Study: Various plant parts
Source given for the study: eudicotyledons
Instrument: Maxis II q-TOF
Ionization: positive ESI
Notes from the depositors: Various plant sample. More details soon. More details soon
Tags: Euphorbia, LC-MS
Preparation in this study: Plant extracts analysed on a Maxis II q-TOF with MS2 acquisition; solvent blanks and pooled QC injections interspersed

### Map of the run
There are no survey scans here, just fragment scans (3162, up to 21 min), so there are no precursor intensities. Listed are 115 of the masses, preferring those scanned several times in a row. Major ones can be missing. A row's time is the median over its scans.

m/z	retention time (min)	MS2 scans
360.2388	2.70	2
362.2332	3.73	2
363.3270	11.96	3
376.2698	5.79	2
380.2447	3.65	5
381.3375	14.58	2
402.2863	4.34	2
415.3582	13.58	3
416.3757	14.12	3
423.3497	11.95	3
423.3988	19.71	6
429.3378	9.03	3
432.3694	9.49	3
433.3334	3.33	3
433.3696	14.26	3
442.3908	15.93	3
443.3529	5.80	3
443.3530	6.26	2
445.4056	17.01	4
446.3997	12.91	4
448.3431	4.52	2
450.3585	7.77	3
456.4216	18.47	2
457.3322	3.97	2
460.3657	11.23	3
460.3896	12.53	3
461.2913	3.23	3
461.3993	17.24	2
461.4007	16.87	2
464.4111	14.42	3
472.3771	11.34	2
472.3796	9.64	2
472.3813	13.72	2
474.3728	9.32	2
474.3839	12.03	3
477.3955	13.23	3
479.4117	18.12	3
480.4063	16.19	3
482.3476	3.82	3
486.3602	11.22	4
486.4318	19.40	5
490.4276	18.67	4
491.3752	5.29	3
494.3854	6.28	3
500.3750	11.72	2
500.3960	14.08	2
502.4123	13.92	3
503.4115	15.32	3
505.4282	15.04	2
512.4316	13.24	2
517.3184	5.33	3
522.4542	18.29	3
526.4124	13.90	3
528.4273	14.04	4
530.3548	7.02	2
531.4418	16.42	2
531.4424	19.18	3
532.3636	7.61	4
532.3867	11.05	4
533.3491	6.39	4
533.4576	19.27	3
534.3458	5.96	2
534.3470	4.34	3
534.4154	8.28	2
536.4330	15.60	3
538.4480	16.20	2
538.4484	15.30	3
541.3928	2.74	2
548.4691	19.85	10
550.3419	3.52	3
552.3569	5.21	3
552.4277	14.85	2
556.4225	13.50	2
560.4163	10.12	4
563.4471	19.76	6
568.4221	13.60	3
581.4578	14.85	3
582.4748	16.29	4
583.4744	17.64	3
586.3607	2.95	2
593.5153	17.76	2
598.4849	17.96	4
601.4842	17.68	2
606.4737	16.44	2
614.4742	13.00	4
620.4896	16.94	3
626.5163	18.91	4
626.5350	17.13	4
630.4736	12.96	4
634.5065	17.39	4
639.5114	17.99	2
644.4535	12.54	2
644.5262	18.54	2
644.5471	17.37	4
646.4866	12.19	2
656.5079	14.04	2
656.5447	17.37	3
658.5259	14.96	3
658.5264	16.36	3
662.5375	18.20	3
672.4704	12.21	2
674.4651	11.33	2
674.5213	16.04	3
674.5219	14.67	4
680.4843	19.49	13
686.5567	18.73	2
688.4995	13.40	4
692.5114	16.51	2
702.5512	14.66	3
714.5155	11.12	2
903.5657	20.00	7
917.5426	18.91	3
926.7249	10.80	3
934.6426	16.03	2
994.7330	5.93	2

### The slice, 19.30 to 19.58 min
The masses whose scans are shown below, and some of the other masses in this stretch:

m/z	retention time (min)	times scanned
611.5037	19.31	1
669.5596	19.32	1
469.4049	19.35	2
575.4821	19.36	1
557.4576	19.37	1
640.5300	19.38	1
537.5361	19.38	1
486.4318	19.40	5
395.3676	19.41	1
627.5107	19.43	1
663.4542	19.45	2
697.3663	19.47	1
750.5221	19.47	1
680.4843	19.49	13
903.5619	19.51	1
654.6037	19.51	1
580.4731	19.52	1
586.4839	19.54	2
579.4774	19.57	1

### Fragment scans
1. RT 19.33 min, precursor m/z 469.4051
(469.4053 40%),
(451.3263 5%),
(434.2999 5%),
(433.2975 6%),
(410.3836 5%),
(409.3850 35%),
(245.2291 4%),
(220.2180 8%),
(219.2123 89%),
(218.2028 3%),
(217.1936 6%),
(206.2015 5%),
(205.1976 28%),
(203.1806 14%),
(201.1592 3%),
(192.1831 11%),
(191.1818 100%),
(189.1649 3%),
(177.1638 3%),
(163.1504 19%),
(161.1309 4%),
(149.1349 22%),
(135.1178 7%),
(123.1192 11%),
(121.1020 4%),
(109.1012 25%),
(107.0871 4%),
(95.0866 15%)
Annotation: The ion is C32H53O2+. A better scan would help confirm this.

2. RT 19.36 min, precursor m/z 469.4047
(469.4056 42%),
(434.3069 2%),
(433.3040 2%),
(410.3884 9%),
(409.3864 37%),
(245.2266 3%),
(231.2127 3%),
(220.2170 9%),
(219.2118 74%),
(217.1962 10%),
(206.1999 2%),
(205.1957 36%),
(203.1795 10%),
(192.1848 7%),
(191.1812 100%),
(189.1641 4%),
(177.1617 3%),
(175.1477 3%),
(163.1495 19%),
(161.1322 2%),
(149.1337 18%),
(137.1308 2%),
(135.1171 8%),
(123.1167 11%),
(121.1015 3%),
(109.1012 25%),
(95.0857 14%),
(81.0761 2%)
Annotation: The ion is C32H53O2+. Estimated probability 0.99.
Peaks: 95.0857 C7H11+; 109.1012 C8H13+; 191.1812 C14H23+; 203.1795 C15H23+; 205.1957 C15H25+; 217.1962 C16H25+; 219.2118 C16H27+; 409.3864 C30H49+ loss of C2H4O2; 469.4056 C32H53O2+ precursor

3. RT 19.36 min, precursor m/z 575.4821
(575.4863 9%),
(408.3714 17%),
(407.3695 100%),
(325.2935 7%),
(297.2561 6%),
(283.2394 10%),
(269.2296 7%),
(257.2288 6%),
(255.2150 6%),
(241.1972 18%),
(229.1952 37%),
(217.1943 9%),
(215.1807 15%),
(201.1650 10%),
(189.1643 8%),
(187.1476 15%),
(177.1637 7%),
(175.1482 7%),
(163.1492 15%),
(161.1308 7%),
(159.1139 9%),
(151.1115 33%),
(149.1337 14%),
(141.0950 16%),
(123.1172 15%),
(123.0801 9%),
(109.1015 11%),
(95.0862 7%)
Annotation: The ion is C40H63O2+. Estimated probability 0.91.
Peaks: 95.0862 C7H11+; 109.1015 C8H13+; 123.0801 C8H11O+; 151.1115 C10H15O+; 177.1637 C13H21+; 187.1476 C14H19+; 189.1643 C14H21+; 201.1650 C15H21+; 215.1807 C16H23+; 229.1952 C17H25+; 241.1972 C18H25+; 257.2288 C19H29+; 407.3695 C30H47+; 575.4863 C40H63O2+ precursor

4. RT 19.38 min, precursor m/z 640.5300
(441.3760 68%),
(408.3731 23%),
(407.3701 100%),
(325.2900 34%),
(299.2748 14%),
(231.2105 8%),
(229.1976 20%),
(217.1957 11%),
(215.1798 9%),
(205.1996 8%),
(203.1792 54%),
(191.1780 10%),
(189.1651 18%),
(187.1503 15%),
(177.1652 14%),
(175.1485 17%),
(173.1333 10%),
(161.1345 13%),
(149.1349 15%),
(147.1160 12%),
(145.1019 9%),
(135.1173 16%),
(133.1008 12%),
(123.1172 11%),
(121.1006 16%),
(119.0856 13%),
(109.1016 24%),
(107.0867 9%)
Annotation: Ion C41H70NO4+, likely [M+NH4]+ of C41H66O4; structure open. Estimated probability 0.88.
Peaks: 107.0867 C8H11+; 109.1016 C8H13+; 119.0856 C9H11+; 145.1019 C11H13+; 173.1333 C13H17+; 177.1652 C13H21+; 189.1651 C14H21+; 203.1792 C15H23+; 215.1798 C16H23+; 217.1957 C16H25+; 231.2105 C17H27+; 299.2748 C22H35+; 325.2900 C24H37+; 407.3701 C30H47+; 441.3760 C30H49O2+

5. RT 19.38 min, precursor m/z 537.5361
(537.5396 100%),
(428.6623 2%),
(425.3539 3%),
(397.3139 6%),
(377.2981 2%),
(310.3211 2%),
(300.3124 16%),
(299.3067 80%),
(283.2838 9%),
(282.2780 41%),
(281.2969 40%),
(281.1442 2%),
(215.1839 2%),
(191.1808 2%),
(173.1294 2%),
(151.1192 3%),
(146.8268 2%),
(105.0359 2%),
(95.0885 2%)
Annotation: [M+H]+ of C34H68N2O2; a weak lead is N-[2-(hexadecanoylamino)ethyl]hexadecanamide, CCCCCCCCCCCCCCCC(=O)NCCNC(=O)CCCCCCCCCCCCCCC or something close to it. Estimated probability 0.62. Likely class: Fatty Acyls. A better scan would help confirm this.
Peaks: 281.2969 C18H37N2+; 299.3067 C18H39N2O+; 537.5396 C34H69N2O2+ precursor

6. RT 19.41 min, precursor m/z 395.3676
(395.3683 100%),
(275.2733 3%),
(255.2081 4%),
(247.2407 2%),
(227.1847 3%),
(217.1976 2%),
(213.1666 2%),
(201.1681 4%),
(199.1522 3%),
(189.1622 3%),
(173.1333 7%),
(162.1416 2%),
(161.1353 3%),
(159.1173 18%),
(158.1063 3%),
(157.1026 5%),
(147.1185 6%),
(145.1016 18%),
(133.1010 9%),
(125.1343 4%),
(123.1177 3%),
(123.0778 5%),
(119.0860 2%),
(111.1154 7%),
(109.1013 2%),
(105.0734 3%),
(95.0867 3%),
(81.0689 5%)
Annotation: The ion is C29H47+. Estimated probability 0.91. Likely class: Steroids and steroid derivatives.
Structure candidates, most likely first: Ikshusterol, CCC(CCC(C)C1CCC2C3C(O)C=C4CC(O)CCC4(C)C3CCC12C)C(C)C as [M+H-2H2O]+: 12%; CCC(C=CC(C)C1CCC2C3C=CC45CC4CCC5(C)C3CCC12C)C(C)C as [M+H]+: 9%; CCC(CCC(C)C1CCC2C3C=CC4=CC=CCC4(C)C3CCC12C)C(C)C as [M+H]+: 8%; CCC(C=CC(C)C1CCC2C3CC=C4CC=CCC4(C)C3CCC12C)C(C)C as [M+H]+: 8%; other: 63%
Peaks: 95.0867 C7H11+; 109.1013 C8H13+; 119.0860 C9H11+; 145.1016 C11H13+; 157.1026 C12H13+; 162.1416 C12H18+•; 173.1333 C13H17+; 275.2733 C20H35+; 395.3683 C29H47+ precursor

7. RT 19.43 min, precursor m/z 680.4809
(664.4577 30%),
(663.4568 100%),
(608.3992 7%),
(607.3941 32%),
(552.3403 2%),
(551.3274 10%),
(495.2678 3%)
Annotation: Likely Tris(2,4-di-tert-butylphenyl)phosphate, CC(C)(C)c1ccc(OP(=O)(Oc2ccc(C(C)(C)C)cc2C(C)(C)C)Oc2ccc(C(C)(C)C)cc2C(C)(C)C)c(C(C)(C)C)c1 (C42H63O4P, [M+NH4]+). A better scan would help confirm this. Estimated probability 0.73.
Structure candidates for C42H63O4P [M+NH4]+, most likely first: Tris(2,4-di-tert-butylphenyl)phosphate, CC(C)(C)c1ccc(OP(=O)(Oc2ccc(C(C)(C)C)cc2C(C)(C)C)Oc2ccc(C(C)(C)C)cc2C(C)(C)C)c(C(C)(C)C)c1: 73%; other: 27%
Peaks: 551.3274 C34H48O4P+; 607.3941 C38H56O4P+ loss of C4H11N; 663.4568 C42H64O4P+ loss of NH3

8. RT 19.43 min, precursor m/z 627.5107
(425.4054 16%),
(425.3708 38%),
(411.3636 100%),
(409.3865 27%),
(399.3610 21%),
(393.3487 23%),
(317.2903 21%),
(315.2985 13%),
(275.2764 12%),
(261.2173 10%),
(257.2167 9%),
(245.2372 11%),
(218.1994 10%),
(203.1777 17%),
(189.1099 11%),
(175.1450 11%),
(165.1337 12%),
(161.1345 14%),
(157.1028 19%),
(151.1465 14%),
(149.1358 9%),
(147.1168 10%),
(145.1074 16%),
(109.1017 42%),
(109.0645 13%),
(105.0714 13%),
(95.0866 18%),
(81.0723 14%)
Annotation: Fragments with one fitting formula: 157.1028 C12H13+, 109.1017 C8H13+, 95.0866 C7H11+. No confident formula. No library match.

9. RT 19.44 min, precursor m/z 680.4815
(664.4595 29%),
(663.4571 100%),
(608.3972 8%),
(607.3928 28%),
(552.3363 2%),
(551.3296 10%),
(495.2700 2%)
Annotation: Likely Tris(2,4-di-tert-butylphenyl)phosphate, CC(C)(C)c1ccc(OP(=O)(Oc2ccc(C(C)(C)C)cc2C(C)(C)C)Oc2ccc(C(C)(C)C)cc2C(C)(C)C)c(C(C)(C)C)c1 (C42H63O4P, [M+NH4]+). A better scan would help confirm this. Estimated probability 0.70.
Structure candidates for C42H63O4P [M+NH4]+, most likely first: Tris(2,4-di-tert-butylphenyl)phosphate, CC(C)(C)c1ccc(OP(=O)(Oc2ccc(C(C)(C)C)cc2C(C)(C)C)Oc2ccc(C(C)(C)C)cc2C(C)(C)C)c(C(C)(C)C)c1: 70%; other: 30%
Peaks: 551.3296 C34H48O4P+; 607.3928 C38H56O4P+ loss of C4H11N; 663.4571 C42H64O4P+ loss of NH3

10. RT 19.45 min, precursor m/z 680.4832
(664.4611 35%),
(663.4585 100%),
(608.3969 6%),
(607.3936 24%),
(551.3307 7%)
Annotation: Likely Tris(2,4-di-tert-butylphenyl)phosphate, CC(C)(C)c1ccc(OP(=O)(Oc2ccc(C(C)(C)C)cc2C(C)(C)C)Oc2ccc(C(C)(C)C)cc2C(C)(C)C)c(C(C)(C)C)c1 (C42H63O4P, [M+NH4]+). A better scan would help confirm this. Estimated probability 0.71.
Structure candidates for C42H63O4P [M+NH4]+, most likely first: Tris(2,4-di-tert-butylphenyl)phosphate, CC(C)(C)c1ccc(OP(=O)(Oc2ccc(C(C)(C)C)cc2C(C)(C)C)Oc2ccc(C(C)(C)C)cc2C(C)(C)C)c(C(C)(C)C)c1: 71%; other: 29%
Peaks: 551.3307 C34H48O4P+; 607.3936 C38H56O4P+ loss of C4H11N; 663.4585 C42H64O4P+ loss of NH3

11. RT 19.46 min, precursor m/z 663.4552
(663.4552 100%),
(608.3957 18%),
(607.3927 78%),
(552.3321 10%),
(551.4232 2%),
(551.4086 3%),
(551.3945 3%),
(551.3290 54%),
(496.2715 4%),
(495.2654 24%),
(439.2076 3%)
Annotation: Elutes with scan 7, and the two masses fit one molecule, C42H63O4P, as [M+NH4]+ there and [M+H]+ here. Neutral formula C42H63O4P ([M+H]+); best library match Tris(2,4-di-tert-butylphenyl)phosphate, SMILES CC(C)(C)c1ccc(OP(=O)(Oc2ccc(C(C)(C)C)cc2C(C)(C)C)Oc2ccc(C(C)(C)C)cc2C(C)(C)C)c(C(C)(C)C)c1.
Peaks: 439.2076 C26H32O4P+; 495.2654 C30H40O4P+; 551.3290 C34H48O4P+; 607.3927 C38H56O4P+ loss of C4H8; 663.4552 C42H64O4P+ precursor

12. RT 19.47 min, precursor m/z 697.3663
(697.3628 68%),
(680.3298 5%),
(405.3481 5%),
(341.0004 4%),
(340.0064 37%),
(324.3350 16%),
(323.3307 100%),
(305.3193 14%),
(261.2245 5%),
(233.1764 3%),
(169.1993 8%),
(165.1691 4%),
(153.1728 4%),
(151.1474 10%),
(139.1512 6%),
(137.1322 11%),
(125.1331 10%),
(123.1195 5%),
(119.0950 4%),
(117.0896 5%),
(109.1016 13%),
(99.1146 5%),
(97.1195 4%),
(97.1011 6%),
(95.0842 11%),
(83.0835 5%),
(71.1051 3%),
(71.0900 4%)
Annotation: Fragments with one fitting formula: 125.1331 C9H17+, 109.1016 C8H13+, 97.1011 C7H13+. No confident formula. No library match.

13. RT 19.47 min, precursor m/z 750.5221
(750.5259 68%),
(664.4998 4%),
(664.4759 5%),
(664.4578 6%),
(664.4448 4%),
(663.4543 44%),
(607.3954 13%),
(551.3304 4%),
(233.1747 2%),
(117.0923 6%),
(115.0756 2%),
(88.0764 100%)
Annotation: Fragments with one fitting formula: 117.0923 C6H13O2+, 88.0764 C4H10NO+. No confident formula. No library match.

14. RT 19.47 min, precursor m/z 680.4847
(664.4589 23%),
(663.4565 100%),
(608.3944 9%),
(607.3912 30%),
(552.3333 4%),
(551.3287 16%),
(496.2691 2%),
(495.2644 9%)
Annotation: Likely Tris(2,4-di-tert-butylphenyl)phosphate, CC(C)(C)c1ccc(OP(=O)(Oc2ccc(C(C)(C)C)cc2C(C)(C)C)Oc2ccc(C(C)(C)C)cc2C(C)(C)C)c(C(C)(C)C)c1 (C42H63O4P, [M+NH4]+). A better scan would help confirm this. Estimated probability 0.70.
Structure candidates for C42H63O4P [M+NH4]+, most likely first: Tris(2,4-di-tert-butylphenyl)phosphate, CC(C)(C)c1ccc(OP(=O)(Oc2ccc(C(C)(C)C)cc2C(C)(C)C)Oc2ccc(C(C)(C)C)cc2C(C)(C)C)c(C(C)(C)C)c1: 70%; other: 30%
Peaks: 495.2644 C30H40O4P+; 551.3287 C34H48O4P+; 607.3912 C38H56O4P+ loss of C4H11N; 663.4565 C42H64O4P+ loss of NH3

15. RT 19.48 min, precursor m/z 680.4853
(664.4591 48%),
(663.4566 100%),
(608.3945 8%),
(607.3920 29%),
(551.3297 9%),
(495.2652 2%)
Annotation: Tentatively Tris(2,4-di-tert-butylphenyl)phosphate, CC(C)(C)c1ccc(OP(=O)(Oc2ccc(C(C)(C)C)cc2C(C)(C)C)Oc2ccc(C(C)(C)C)cc2C(C)(C)C)c(C(C)(C)C)c1 (C42H63O4P, [M+NH4]+). A better scan would help confirm this. Estimated probability 0.68.
Structure candidates for C42H63O4P [M+NH4]+, most likely first: Tris(2,4-di-tert-butylphenyl)phosphate, CC(C)(C)c1ccc(OP(=O)(Oc2ccc(C(C)(C)C)cc2C(C)(C)C)Oc2ccc(C(C)(C)C)cc2C(C)(C)C)c(C(C)(C)C)c1: 68%; other: 32%
Peaks: 551.3297 C34H48O4P+; 607.3920 C38H56O4P+ loss of C4H11N; 663.4566 C42H64O4P+ loss of NH3

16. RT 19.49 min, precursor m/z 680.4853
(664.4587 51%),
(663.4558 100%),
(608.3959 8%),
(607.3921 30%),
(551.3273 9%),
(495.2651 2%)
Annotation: Tentatively Tris(2,4-di-tert-butylphenyl)phosphate, CC(C)(C)c1ccc(OP(=O)(Oc2ccc(C(C)(C)C)cc2C(C)(C)C)Oc2ccc(C(C)(C)C)cc2C(C)(C)C)c(C(C)(C)C)c1 (C42H63O4P, [M+NH4]+). A better scan would help confirm this. Estimated probability 0.67.
Structure candidates for C42H63O4P [M+NH4]+, most likely first: Tris(2,4-di-tert-butylphenyl)phosphate, CC(C)(C)c1ccc(OP(=O)(Oc2ccc(C(C)(C)C)cc2C(C)(C)C)Oc2ccc(C(C)(C)C)cc2C(C)(C)C)c(C(C)(C)C)c1: 67%; other: 33%
Peaks: 551.3273 C34H48O4P+; 607.3921 C38H56O4P+ loss of C4H11N; 663.4558 C42H64O4P+ loss of NH3

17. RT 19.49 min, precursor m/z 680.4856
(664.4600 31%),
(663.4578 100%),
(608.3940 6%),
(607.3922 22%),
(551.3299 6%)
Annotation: Tentatively Tris(2,4-di-tert-butylphenyl)phosphate, CC(C)(C)c1ccc(OP(=O)(Oc2ccc(C(C)(C)C)cc2C(C)(C)C)Oc2ccc(C(C)(C)C)cc2C(C)(C)C)c(C(C)(C)C)c1 (C42H63O4P, [M+NH4]+). A better scan would help confirm this. Estimated probability 0.66.
Structure candidates for C42H63O4P [M+NH4]+, most likely first: Tris(2,4-di-tert-butylphenyl)phosphate, CC(C)(C)c1ccc(OP(=O)(Oc2ccc(C(C)(C)C)cc2C(C)(C)C)Oc2ccc(C(C)(C)C)cc2C(C)(C)C)c(C(C)(C)C)c1: 66%; other: 34%
Peaks: 551.3299 C34H48O4P+; 607.3922 C38H56O4P+ loss of C4H11N; 663.4578 C42H64O4P+ loss of NH3

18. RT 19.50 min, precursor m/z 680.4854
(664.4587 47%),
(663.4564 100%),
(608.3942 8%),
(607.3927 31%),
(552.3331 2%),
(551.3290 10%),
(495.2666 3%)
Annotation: Likely Tris(2,4-di-tert-butylphenyl)phosphate, CC(C)(C)c1ccc(OP(=O)(Oc2ccc(C(C)(C)C)cc2C(C)(C)C)Oc2ccc(C(C)(C)C)cc2C(C)(C)C)c(C(C)(C)C)c1 (C42H63O4P, [M+NH4]+). A better scan would help confirm this. Estimated probability 0.71.
Structure candidates for C42H63O4P [M+NH4]+, most likely first: Tris(2,4-di-tert-butylphenyl)phosphate, CC(C)(C)c1ccc(OP(=O)(Oc2ccc(C(C)(C)C)cc2C(C)(C)C)Oc2ccc(C(C)(C)C)cc2C(C)(C)C)c(C(C)(C)C)c1: 71%; other: 29%
Peaks: 551.3290 C34H48O4P+; 607.3927 C38H56O4P+ loss of C4H11N; 663.4564 C42H64O4P+ loss of NH3

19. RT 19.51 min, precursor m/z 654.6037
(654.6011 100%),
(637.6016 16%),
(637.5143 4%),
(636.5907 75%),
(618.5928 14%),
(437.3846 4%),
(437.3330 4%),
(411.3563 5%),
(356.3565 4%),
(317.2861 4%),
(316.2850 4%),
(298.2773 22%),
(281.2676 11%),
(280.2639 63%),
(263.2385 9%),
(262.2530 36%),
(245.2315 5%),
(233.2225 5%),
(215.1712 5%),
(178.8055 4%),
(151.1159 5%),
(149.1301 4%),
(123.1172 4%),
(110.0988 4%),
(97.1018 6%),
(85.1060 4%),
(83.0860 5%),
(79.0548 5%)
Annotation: Ion C40H80NO5+, likely [M+H]+ of C40H79NO5; structure open. A better scan would help confirm this. Estimated probability 0.90.
Peaks: 79.0548 C6H7+; 83.0860 C6H11+; 97.1018 C7H13+; 262.2530 C18H32N+; 263.2385 C18H31O+; 280.2639 C18H34NO+; 316.2850 C18H38NO3+; 317.2861 C22H37O+; 636.5907 C40H78NO4+ loss of H2O; 654.6011 C40H80NO5+ precursor

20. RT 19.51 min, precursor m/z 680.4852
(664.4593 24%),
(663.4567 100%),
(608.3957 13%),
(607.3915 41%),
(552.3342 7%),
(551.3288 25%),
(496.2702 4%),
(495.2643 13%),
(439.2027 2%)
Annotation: Likely Tris(2,4-di-tert-butylphenyl)phosphate, CC(C)(C)c1ccc(OP(=O)(Oc2ccc(C(C)(C)C)cc2C(C)(C)C)Oc2ccc(C(C)(C)C)cc2C(C)(C)C)c(C(C)(C)C)c1 (C42H63O4P, [M+NH4]+). A better scan would help confirm this. Estimated probability 0.72.
Structure candidates for C42H63O4P [M+NH4]+, most likely first: Tris(2,4-di-tert-butylphenyl)phosphate, CC(C)(C)c1ccc(OP(=O)(Oc2ccc(C(C)(C)C)cc2C(C)(C)C)Oc2ccc(C(C)(C)C)cc2C(C)(C)C)c(C(C)(C)C)c1: 72%; other: 28%
Peaks: 551.3288 C34H48O4P+; 607.3915 C38H56O4P+ loss of C4H11N; 663.4567 C42H64O4P+ loss of NH3

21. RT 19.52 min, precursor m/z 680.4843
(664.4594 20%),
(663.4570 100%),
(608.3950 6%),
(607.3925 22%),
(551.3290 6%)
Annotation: Likely Tris(2,4-di-tert-butylphenyl)phosphate, CC(C)(C)c1ccc(OP(=O)(Oc2ccc(C(C)(C)C)cc2C(C)(C)C)Oc2ccc(C(C)(C)C)cc2C(C)(C)C)c(C(C)(C)C)c1 (C42H63O4P, [M+NH4]+). A better scan would help confirm this. Estimated probability 0.74.
Structure candidates for C42H63O4P [M+NH4]+, most likely first: Tris(2,4-di-tert-butylphenyl)phosphate, CC(C)(C)c1ccc(OP(=O)(Oc2ccc(C(C)(C)C)cc2C(C)(C)C)Oc2ccc(C(C)(C)C)cc2C(C)(C)C)c(C(C)(C)C)c1: 74%; other: 26%
Peaks: 551.3290 C34H48O4P+; 607.3925 C38H56O4P+ loss of C4H11N; 663.4570 C42H64O4P+ loss of NH3

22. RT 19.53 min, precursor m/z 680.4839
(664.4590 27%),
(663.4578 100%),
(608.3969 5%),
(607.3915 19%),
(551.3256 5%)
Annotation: Likely Tris(2,4-di-tert-butylphenyl)phosphate, CC(C)(C)c1ccc(OP(=O)(Oc2ccc(C(C)(C)C)cc2C(C)(C)C)Oc2ccc(C(C)(C)C)cc2C(C)(C)C)c(C(C)(C)C)c1 (C42H63O4P, [M+NH4]+). A better scan would help confirm this. Estimated probability 0.73.
Structure candidates for C42H63O4P [M+NH4]+, most likely first: Tris(2,4-di-tert-butylphenyl)phosphate, CC(C)(C)c1ccc(OP(=O)(Oc2ccc(C(C)(C)C)cc2C(C)(C)C)Oc2ccc(C(C)(C)C)cc2C(C)(C)C)c(C(C)(C)C)c1: 73%; other: 27%
Peaks: 607.3915 C38H56O4P+ loss of C4H11N; 663.4578 C42H64O4P+ loss of NH3

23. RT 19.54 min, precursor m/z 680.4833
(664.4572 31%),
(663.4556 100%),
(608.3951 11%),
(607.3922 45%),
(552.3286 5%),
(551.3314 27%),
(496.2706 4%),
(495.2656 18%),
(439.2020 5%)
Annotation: Likely Tris(2,4-di-tert-butylphenyl)phosphate, CC(C)(C)c1ccc(OP(=O)(Oc2ccc(C(C)(C)C)cc2C(C)(C)C)Oc2ccc(C(C)(C)C)cc2C(C)(C)C)c(C(C)(C)C)c1 (C42H63O4P, [M+NH4]+). A better scan would help confirm this. Estimated probability 0.74.
Structure candidates for C42H63O4P [M+NH4]+, most likely first: Tris(2,4-di-tert-butylphenyl)phosphate, CC(C)(C)c1ccc(OP(=O)(Oc2ccc(C(C)(C)C)cc2C(C)(C)C)Oc2ccc(C(C)(C)C)cc2C(C)(C)C)c(C(C)(C)C)c1: 74%; other: 26%
Peaks: 439.2020 C26H32O4P+; 495.2656 C30H40O4P+; 551.3314 C34H48O4P+; 552.3286 C33H47NO4P+; 607.3922 C38H56O4P+ loss of C4H11N; 663.4556 C42H64O4P+ loss of NH3

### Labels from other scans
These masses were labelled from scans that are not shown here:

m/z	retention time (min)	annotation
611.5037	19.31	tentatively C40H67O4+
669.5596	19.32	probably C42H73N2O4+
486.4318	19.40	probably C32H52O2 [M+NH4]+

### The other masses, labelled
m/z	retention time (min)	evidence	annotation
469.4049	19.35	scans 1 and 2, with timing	probably [M+H]+ of the molecule that gives 486.4318 (C32H52O2)
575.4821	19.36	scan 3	C40H63O2+
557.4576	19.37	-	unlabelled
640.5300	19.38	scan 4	probably C41H66O4 [M+NH4]+
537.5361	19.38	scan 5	tentatively N-[2-(hexadecanoylamino)ethyl]hexadecanamide or an isomer, C34H68N2O2 [M+H]+, usually a lab contaminant
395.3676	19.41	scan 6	C29H47+
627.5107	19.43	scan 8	unlabelled
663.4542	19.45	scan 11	putatively Tris(2,4-di-tert-butylphenyl)phosphate, C42H63O4P [M+H]+, usually a lab contaminant
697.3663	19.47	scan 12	unlabelled
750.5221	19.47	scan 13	unlabelled
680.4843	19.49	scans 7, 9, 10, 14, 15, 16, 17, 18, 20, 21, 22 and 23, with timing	probably [M+NH4]+ of the molecule that gives 663.4542 (putatively Tris(2,4-di-tert-butylphenyl)phosphate), usually a lab contaminant
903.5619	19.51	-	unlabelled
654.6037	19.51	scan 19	probably C40H79NO5 [M+H]+
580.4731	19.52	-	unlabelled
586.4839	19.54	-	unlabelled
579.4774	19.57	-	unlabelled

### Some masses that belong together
- At 19.40 min, 2 masses probably come from one molecule, C32H52O2: 486.4318 [M+NH4]+ and 469.4049 [M+H]+.
- At 19.45 min, 2 masses probably come from one molecule, putatively Tris(2,4-di-tert-butylphenyl)phosphate (C42H63O4P), usually a lab contaminant: 663.4542 [M+H]+ and 680.4843 [M+NH4]+.